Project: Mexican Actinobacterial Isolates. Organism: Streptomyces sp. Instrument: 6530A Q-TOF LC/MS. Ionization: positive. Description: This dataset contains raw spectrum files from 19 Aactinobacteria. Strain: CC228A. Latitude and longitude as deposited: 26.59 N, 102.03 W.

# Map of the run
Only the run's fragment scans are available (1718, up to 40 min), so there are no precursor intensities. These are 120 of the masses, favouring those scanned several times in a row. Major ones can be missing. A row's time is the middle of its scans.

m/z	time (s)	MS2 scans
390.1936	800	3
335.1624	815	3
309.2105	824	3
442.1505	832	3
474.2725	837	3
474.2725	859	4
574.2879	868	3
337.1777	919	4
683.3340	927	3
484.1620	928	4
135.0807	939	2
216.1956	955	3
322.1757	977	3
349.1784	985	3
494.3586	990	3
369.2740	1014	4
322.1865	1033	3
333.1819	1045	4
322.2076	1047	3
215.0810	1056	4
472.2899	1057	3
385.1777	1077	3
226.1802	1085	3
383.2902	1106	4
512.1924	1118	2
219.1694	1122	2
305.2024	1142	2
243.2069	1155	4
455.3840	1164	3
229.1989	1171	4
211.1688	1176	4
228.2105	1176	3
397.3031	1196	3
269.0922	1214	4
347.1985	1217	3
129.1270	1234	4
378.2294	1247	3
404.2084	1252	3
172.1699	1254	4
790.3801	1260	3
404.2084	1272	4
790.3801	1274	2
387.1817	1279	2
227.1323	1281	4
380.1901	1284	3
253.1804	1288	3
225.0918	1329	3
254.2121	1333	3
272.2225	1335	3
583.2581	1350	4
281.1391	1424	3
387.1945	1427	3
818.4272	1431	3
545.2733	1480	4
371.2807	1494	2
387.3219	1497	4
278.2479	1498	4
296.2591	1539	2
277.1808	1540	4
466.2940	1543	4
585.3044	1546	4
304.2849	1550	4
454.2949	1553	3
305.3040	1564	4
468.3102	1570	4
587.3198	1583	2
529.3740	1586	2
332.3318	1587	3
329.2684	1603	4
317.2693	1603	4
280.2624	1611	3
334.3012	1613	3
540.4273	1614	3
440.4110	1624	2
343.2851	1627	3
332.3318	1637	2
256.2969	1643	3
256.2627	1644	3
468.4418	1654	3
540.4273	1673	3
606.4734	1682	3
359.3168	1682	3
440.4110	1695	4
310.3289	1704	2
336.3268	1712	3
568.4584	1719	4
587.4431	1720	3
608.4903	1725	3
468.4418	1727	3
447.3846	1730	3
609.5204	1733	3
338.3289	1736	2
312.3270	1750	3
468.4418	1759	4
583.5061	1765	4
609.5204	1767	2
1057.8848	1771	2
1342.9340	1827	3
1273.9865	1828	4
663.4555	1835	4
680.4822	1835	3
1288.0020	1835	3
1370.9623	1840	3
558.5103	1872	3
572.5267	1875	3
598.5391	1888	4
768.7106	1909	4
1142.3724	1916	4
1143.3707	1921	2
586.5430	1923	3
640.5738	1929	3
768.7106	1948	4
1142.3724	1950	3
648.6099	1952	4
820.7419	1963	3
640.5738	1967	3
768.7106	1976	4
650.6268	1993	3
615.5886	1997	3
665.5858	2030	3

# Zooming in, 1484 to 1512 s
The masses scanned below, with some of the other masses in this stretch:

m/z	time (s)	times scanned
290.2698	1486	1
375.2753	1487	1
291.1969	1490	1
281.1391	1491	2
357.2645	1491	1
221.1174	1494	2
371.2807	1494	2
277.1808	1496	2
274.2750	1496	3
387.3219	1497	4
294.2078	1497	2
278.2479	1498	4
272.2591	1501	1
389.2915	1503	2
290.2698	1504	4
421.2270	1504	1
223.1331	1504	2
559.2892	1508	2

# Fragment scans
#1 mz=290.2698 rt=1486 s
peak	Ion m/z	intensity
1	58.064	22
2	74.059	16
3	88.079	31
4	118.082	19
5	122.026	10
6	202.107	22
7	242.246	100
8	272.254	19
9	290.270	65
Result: Ion formula C16H36NO3+; adduct and structure open. Another ion of the same compound would help confirm this. Estimated probability 0.92.
Peaks:
- m/z 58.064 C3H8N+
- m/z 74.059 C3H8NO+
- m/z 242.246 C15H32NO+ (CH4O2 lost)
- m/z 290.270 C16H36NO3+ (precursor)

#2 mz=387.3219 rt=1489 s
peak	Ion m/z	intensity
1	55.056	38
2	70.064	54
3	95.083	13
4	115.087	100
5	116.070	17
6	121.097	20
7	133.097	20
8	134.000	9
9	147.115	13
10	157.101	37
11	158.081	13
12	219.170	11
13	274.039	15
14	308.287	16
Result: [M+H]+ of C21H42N2O4; a weak lead is 3-hydroxyhexadecanoyl ornithine, CCCCCCCCCCCCCC(O)CC(=O)NC(CCCN)C(=O)O or something close to it. Estimated probability 0.68. Likely class: Carboxylic acids and derivatives.
Possible structures for C21H42N2O4 [M+H]+ (probability):
- 3-hydroxyhexadecanoyl ornithine, CCCCCCCCCCCCCC(O)CC(=O)NC(CCCN)C(=O)O 0.50
- other 0.50
Peaks:
- m/z 55.056 C4H7+
- m/z 70.064 C4H8N+
- m/z 115.087 C5H11N2O+
- m/z 116.070 C5H10NO2+
- m/z 121.097 C4H13N2O2+
- m/z 133.097 C5H13N2O2+
- m/z 147.115 C6H15N2O2+
- m/z 157.101 C12H13+
- m/z 158.081 C7H12NO3+
- m/z 219.170 C10H23N2O3+

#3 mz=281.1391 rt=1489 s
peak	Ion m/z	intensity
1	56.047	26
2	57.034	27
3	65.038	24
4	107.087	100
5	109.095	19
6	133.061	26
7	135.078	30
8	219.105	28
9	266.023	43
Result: Low-mass fragments fit 107.087 C8H11+, 57.034 C3H5O+. Formula: undetermined. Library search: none.

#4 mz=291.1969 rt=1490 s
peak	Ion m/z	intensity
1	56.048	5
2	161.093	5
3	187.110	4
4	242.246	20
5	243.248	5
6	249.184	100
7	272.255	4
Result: Neutral losses: C2H2O to 249.184. Tentative formulas, best first: C18H27O3+, score 0.30. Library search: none.

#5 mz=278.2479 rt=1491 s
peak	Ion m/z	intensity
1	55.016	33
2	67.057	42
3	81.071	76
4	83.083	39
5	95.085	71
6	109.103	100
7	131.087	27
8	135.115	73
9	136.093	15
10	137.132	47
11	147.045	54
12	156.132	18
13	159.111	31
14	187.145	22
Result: Ion formula probably C18H32NO+. Some main peaks are unassigned, so the spectrum may be mixed.

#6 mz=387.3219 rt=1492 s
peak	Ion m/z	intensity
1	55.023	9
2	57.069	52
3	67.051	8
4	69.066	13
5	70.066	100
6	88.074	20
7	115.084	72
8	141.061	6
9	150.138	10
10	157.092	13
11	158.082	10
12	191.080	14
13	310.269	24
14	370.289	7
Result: Likely formula C21H42N2O4 ([M+H]+, ion C21H43N2O4+). Estimated probability 0.81.
Peaks:
- m/z 57.069 C4H9+
- m/z 70.066 C4H8N+
- m/z 88.074 C4H10NO+
- m/z 158.082 C7H12NO3+

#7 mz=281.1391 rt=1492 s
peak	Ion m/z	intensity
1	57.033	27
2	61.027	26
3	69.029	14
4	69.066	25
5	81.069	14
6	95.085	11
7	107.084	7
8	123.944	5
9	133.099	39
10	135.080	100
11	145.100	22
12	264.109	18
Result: Neutral losses: C6H10O4 to 135.080. Low-mass fragments fit 61.027 C2H5O2+, 57.033 C3H5O+. Formula: undetermined. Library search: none.

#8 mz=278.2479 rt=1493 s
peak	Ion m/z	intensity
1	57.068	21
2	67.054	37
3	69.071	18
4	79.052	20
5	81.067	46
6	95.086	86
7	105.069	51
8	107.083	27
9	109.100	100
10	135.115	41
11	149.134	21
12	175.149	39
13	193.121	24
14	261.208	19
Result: Ion formula probably C18H32NO+. Estimated probability 0.61.
Peaks:
- m/z 57.068 C4H9+
- m/z 67.054 C5H7+
- m/z 69.071 C5H9+
- m/z 95.086 C7H11+
- m/z 105.069 C8H9+
- m/z 109.100 C8H13+
- m/z 135.115 C10H15+
- m/z 149.134 C11H17+
- m/z 175.149 C13H19+

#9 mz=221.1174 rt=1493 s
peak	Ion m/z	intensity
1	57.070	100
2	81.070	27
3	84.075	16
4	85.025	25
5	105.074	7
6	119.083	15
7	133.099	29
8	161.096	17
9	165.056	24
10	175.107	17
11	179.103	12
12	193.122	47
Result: Likely formula C13H16O3 ([M+H]+, ion C13H17O3+). Estimated probability 0.84.
Peaks:
- m/z 57.070 C4H9+
- m/z 81.070 C6H9+
- m/z 161.096 C11H13O+ (C2H4O2 lost)
- m/z 165.056 C9H9O3+ (C4H8 lost)
- m/z 193.122 C12H17O2+ (CO lost)

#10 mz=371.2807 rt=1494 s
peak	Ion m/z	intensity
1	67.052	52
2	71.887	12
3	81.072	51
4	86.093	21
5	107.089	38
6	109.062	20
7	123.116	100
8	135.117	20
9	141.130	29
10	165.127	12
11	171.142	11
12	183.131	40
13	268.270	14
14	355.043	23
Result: Ion formula probably C21H39O5+. Some main peaks are unassigned, so the spectrum may be mixed.

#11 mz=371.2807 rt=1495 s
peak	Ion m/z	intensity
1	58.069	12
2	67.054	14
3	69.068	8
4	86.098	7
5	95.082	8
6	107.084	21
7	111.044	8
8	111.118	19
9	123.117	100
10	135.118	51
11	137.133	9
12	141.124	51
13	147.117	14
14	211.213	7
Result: Low-mass fragments fit 137.133 C10H17+, 135.118 C10H15+, 111.118 C8H15+, 86.098 C5H12N+, 69.068 C5H9+. Tentative formulas, best first: C22H35N4O+, score 0.14. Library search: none.

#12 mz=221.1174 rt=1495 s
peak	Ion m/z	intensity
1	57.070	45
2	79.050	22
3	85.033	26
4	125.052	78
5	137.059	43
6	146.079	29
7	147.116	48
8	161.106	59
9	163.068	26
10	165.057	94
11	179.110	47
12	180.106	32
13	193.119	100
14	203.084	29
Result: Ion formula C13H17O3+; adduct and structure open. A better scan would help confirm this. Some main peaks are unassigned, so the spectrum may be mixed.

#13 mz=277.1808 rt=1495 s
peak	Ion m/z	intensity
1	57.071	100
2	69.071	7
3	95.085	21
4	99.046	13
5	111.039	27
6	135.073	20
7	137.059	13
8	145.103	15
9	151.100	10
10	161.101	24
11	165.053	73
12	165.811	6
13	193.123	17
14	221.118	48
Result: Likely formula C17H24O3 ([M+H]+, ion C17H25O3+). Estimated probability 0.76.
Peaks:
- m/z 57.071 C4H9+
- m/z 69.071 C5H9+
- m/z 95.085 C7H11+
- m/z 99.046 C5H7O2+
- m/z 137.059 C8H9O2+
- m/z 193.123 C12H17O2+ (C5H8O lost)
- m/z 221.118 C13H17O3+ (C4H8 lost)

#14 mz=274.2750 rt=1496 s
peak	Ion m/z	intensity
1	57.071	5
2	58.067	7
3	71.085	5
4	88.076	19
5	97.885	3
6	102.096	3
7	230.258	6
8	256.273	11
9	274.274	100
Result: [M+H]+ of C16H35NO2; a weak lead is Lauryldiethanolamine, CCCCCCCCCCCCN(CCO)CCO or something close to it. Estimated probability 0.52.
Peaks:
- m/z 57.071 C4H9+
- m/z 58.067 C3H8N+
- m/z 71.085 C5H11+
- m/z 88.076 C4H10NO+
- m/z 274.274 C16H36NO2+ (precursor)

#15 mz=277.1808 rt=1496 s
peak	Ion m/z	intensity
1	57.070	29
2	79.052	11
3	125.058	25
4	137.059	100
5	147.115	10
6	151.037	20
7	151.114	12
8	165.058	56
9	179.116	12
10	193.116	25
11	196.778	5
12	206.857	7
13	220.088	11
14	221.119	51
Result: Likely formula C17H24O3 ([M+H]+, ion C17H25O3+). Estimated probability 0.87.
Peaks:
- m/z 57.070 C4H9+
- m/z 125.058 C7H9O2+
- m/z 137.059 C8H9O2+
- m/z 151.114 C10H15O+
- m/z 221.119 C13H17O3+ (C4H8 lost)

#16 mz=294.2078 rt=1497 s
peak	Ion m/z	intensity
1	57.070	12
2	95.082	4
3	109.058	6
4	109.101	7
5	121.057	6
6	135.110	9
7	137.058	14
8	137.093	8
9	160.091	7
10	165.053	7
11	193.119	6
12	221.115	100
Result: Elutes with scan 13, and the two masses fit one molecule, C17H24O3, as [M+H]+ there and [M+NH4]+ here. The ion is then C17H28NO3+.
Peaks:
- m/z 57.070 C4H9+
- m/z 109.101 C8H13+
- m/z 137.058 C8H9O2+
- m/z 221.115 C13H17O3+ (C4H11N lost)

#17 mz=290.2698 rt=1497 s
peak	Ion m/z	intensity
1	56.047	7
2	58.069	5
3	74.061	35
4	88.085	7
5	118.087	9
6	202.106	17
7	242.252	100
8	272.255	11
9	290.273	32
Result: Ion formula probably C16H36NO3+. A better scan would help confirm this. Some main peaks are unassigned, so the spectrum may be mixed.

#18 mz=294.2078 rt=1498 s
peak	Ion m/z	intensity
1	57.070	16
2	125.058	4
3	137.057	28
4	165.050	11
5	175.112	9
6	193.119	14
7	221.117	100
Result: Appears at about the same time as scan 13, and the two masses fit one molecule, C17H24O3, as [M+H]+ there and [M+NH4]+ here. So this ion is probably C17H28NO3+.
Peaks:
- m/z 57.070 C4H9+
- m/z 175.112 C12H15O+
- m/z 221.117 C13H17O3+ (C4H11N lost)

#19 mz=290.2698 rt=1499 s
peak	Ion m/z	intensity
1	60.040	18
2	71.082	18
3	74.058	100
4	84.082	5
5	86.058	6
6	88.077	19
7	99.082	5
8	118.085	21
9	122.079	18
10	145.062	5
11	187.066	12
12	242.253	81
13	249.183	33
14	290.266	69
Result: Ion formula probably C16H36NO3+. A better scan would help confirm this. Some main peaks are unassigned, so the spectrum may be mixed.

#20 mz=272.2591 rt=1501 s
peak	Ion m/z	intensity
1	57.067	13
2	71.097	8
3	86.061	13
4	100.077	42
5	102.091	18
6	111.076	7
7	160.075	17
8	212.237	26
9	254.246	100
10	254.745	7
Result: Ion formula C16H34NO2+; adduct and structure open. Estimated probability 1.00.
Peaks:
- m/z 86.061 C4H8NO+
- m/z 100.077 C5H10NO+
- m/z 102.091 C5H12NO+
- m/z 212.237 C14H30N+ (C2H4O2 lost)
- m/z 254.246 C16H32NO+ (H2O lost)

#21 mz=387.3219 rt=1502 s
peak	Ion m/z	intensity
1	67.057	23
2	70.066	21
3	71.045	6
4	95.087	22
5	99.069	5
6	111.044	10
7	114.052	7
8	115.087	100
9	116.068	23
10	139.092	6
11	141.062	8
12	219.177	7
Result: Likely formula C21H42N2O4 ([M+H]+, ion C21H43N2O4+). Estimated probability 0.76.
Peaks:
- m/z 70.066 C4H8N+
- m/z 95.087 C7H11+
- m/z 111.044 C6H7O2+
- m/z 115.087 C5H11N2O+

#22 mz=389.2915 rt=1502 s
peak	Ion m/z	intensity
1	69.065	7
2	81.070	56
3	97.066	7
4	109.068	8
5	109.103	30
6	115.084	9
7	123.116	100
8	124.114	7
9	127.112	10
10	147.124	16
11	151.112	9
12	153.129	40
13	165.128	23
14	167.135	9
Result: Low-mass fragments fit 153.129 C10H17O+, 147.124 C5H15N4O+, 81.070 C6H9+. Tentative formulas, best first: C21H41O6+, score 0.47; C22H37N4O2+, score 0.13. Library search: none.

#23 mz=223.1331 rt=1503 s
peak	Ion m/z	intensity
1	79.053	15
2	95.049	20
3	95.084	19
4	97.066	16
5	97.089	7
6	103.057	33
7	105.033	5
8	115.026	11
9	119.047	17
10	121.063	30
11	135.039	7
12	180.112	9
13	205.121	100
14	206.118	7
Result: Likely formula C13H18O3 ([M+H]+, ion C13H19O3+). Estimated probability 0.70.
Possible structures for C13H18O3 [M+H]+ (probability):
- 2-hydroxy-3,5-di(propan-2-yl)benzoic acid, CC(C)c1cc(C(=O)O)c(O)c(C(C)C)c1 0.14
- other 0.86
Peaks:
- m/z 79.053 C6H7+
- m/z 95.049 C6H7O+
- m/z 95.084 C7H11+
- m/z 97.066 C6H9O+
- m/z 105.033 C7H5O+
- m/z 205.121 C13H17O2+ (H2O lost)

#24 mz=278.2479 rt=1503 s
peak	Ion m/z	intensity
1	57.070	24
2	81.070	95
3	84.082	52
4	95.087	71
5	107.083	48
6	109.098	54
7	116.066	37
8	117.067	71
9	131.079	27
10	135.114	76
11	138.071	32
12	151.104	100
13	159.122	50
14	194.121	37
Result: Ion formula probably C18H32NO+. Some main peaks are unassigned, so the spectrum may be mixed.

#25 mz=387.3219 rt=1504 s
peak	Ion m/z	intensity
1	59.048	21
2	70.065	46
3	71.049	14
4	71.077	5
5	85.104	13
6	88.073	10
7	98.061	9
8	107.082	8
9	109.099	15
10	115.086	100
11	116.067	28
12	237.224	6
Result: [M+H]+ of C21H42N2O4; a weak lead is 3-hydroxyhexadecanoyl ornithine, CCCCCCCCCCCCCC(O)CC(=O)NC(CCCN)C(=O)O or something close to it. Estimated probability 0.66. Likely class: Carboxylic acids and derivatives.
Possible structures for C21H42N2O4 [M+H]+ (probability):
- 3-hydroxyhexadecanoyl ornithine, CCCCCCCCCCCCCC(O)CC(=O)NC(CCCN)C(=O)O 0.26
- other 0.74
Peaks:
- m/z 59.048 C3H7O+
- m/z 70.065 C4H8N+
- m/z 71.049 C4H7O+
- m/z 98.061 C5H8NO+
- m/z 107.082 C3H11N2O2+
- m/z 115.086 C5H11N2O+
- m/z 237.224 C16H29O+

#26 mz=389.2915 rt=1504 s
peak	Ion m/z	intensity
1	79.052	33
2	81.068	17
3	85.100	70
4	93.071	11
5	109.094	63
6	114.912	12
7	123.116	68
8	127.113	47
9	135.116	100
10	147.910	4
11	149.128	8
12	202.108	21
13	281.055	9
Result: Low-mass fragments fit 93.071 C7H9+, 85.100 C6H13+. Tentative formulas, best first: C22H37N4O2+, score 0.20. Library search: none.

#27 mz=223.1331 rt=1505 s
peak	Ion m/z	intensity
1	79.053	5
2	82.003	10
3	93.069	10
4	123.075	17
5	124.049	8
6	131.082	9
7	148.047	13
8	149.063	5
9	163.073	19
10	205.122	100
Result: Likely formula C13H18O3 ([M+H]+, ion C13H19O3+). Estimated probability 0.87.
Peaks:
- m/z 79.053 C6H7+
- m/z 93.069 C7H9+
- m/z 205.122 C13H17O2+ (H2O lost)

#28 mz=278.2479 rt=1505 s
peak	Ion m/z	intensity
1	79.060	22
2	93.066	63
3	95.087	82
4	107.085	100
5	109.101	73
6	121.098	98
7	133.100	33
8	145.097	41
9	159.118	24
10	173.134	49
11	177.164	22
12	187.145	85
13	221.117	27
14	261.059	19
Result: Ion formula probably C18H32NO+. Some main peaks are unassigned, so the spectrum may be mixed.

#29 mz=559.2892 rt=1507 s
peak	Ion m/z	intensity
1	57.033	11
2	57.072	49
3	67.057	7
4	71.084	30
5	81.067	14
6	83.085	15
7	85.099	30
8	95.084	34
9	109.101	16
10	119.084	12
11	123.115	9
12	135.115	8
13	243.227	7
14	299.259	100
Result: A weak lead: LPI 15:0, C24H47O12P, [M+H]+. Estimated probability 0.57.
Peaks:
- m/z 57.033 C3H5O+
- m/z 71.084 C5H11+
- m/z 83.085 C6H11+
- m/z 95.084 C7H11+
- m/z 109.101 C8H13+
- m/z 119.084 C9H11+
- m/z 299.259 C18H35O3+

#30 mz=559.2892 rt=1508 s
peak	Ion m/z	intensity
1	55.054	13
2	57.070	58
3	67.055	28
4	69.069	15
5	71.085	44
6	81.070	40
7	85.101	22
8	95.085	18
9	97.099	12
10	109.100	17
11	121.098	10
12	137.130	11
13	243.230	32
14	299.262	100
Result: Ion formula probably C24H48O12P+. Estimated probability 0.82.
Peaks:
- m/z 55.054 C4H7+
- m/z 57.070 C4H9+
- m/z 67.055 C5H7+
- m/z 69.069 C5H9+
- m/z 71.085 C5H11+
- m/z 81.070 C6H9+
- m/z 85.101 C6H13+
- m/z 95.085 C7H11+
- m/z 109.100 C8H13+
- m/z 243.230 C15H31O2+

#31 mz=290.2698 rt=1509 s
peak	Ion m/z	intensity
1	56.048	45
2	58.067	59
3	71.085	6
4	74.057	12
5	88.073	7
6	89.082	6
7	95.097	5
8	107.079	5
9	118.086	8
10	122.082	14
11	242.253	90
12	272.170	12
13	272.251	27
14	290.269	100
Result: Ion formula probably C16H36NO3+. A better scan would help confirm this.

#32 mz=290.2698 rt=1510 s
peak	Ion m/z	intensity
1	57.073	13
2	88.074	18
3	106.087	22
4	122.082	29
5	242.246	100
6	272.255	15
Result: Likely formula C16H35NO3 ([M+H]+, ion C16H36NO3+). Estimated probability 0.84.
Possible structures for C16H35NO3 [M+H]+ (probability):
- N,N-bis(2-hydroxyethyl)dodecan-1-amine oxide, CCCCCCCCCCCC[N+]([O-])(CCO)CCO 0.49
- other 0.51
Peaks:
- m/z 88.074 C4H10NO+
- m/z 106.087 C4H12NO2+
- m/z 122.082 C4H12NO3+
- m/z 242.246 C15H32NO+ (CH4O2 lost)

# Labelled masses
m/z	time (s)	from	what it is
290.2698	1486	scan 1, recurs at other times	probably C16H36NO3+ (perhaps background, or a peak's tail)
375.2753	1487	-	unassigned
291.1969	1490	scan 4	unassigned
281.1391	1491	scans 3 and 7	unassigned
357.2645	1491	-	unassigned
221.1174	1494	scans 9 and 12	probably C13H16O3 [M+H]+
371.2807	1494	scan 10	tentatively C21H39O5+ (the spectrum may be mixed)
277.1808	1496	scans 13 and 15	probably C17H24O3 [M+H]+
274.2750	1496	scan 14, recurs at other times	tentatively Lauryldiethanolamine or an isomer, C16H35NO2 [M+H]+, usually a lab contaminant (perhaps background, or a peak's tail)
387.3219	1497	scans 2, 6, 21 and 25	tentatively 3-hydroxyhexadecanoyl ornithine or an isomer, C21H42N2O4 [M+H]+
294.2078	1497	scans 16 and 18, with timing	probably [M+NH4]+ of the molecule that gives 277.1808 (C17H24O3)
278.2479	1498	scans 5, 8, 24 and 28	tentatively C18H32NO+ (the spectrum may be mixed)
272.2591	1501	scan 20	C16H34NO2+
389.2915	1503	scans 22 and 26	unassigned
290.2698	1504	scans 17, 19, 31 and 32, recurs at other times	probably C16H35NO3 [M+H]+ (perhaps background, or a peak's tail)
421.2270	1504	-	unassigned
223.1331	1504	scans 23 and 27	probably C13H18O3 [M+H]+
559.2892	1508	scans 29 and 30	tentatively LPI 15:0, C24H47O12P [M+H]+

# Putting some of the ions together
- At 1496 s, 2 masses probably come from one molecule, C17H24O3: 277.1808 [M+H]+ and 294.2078 [M+NH4]+.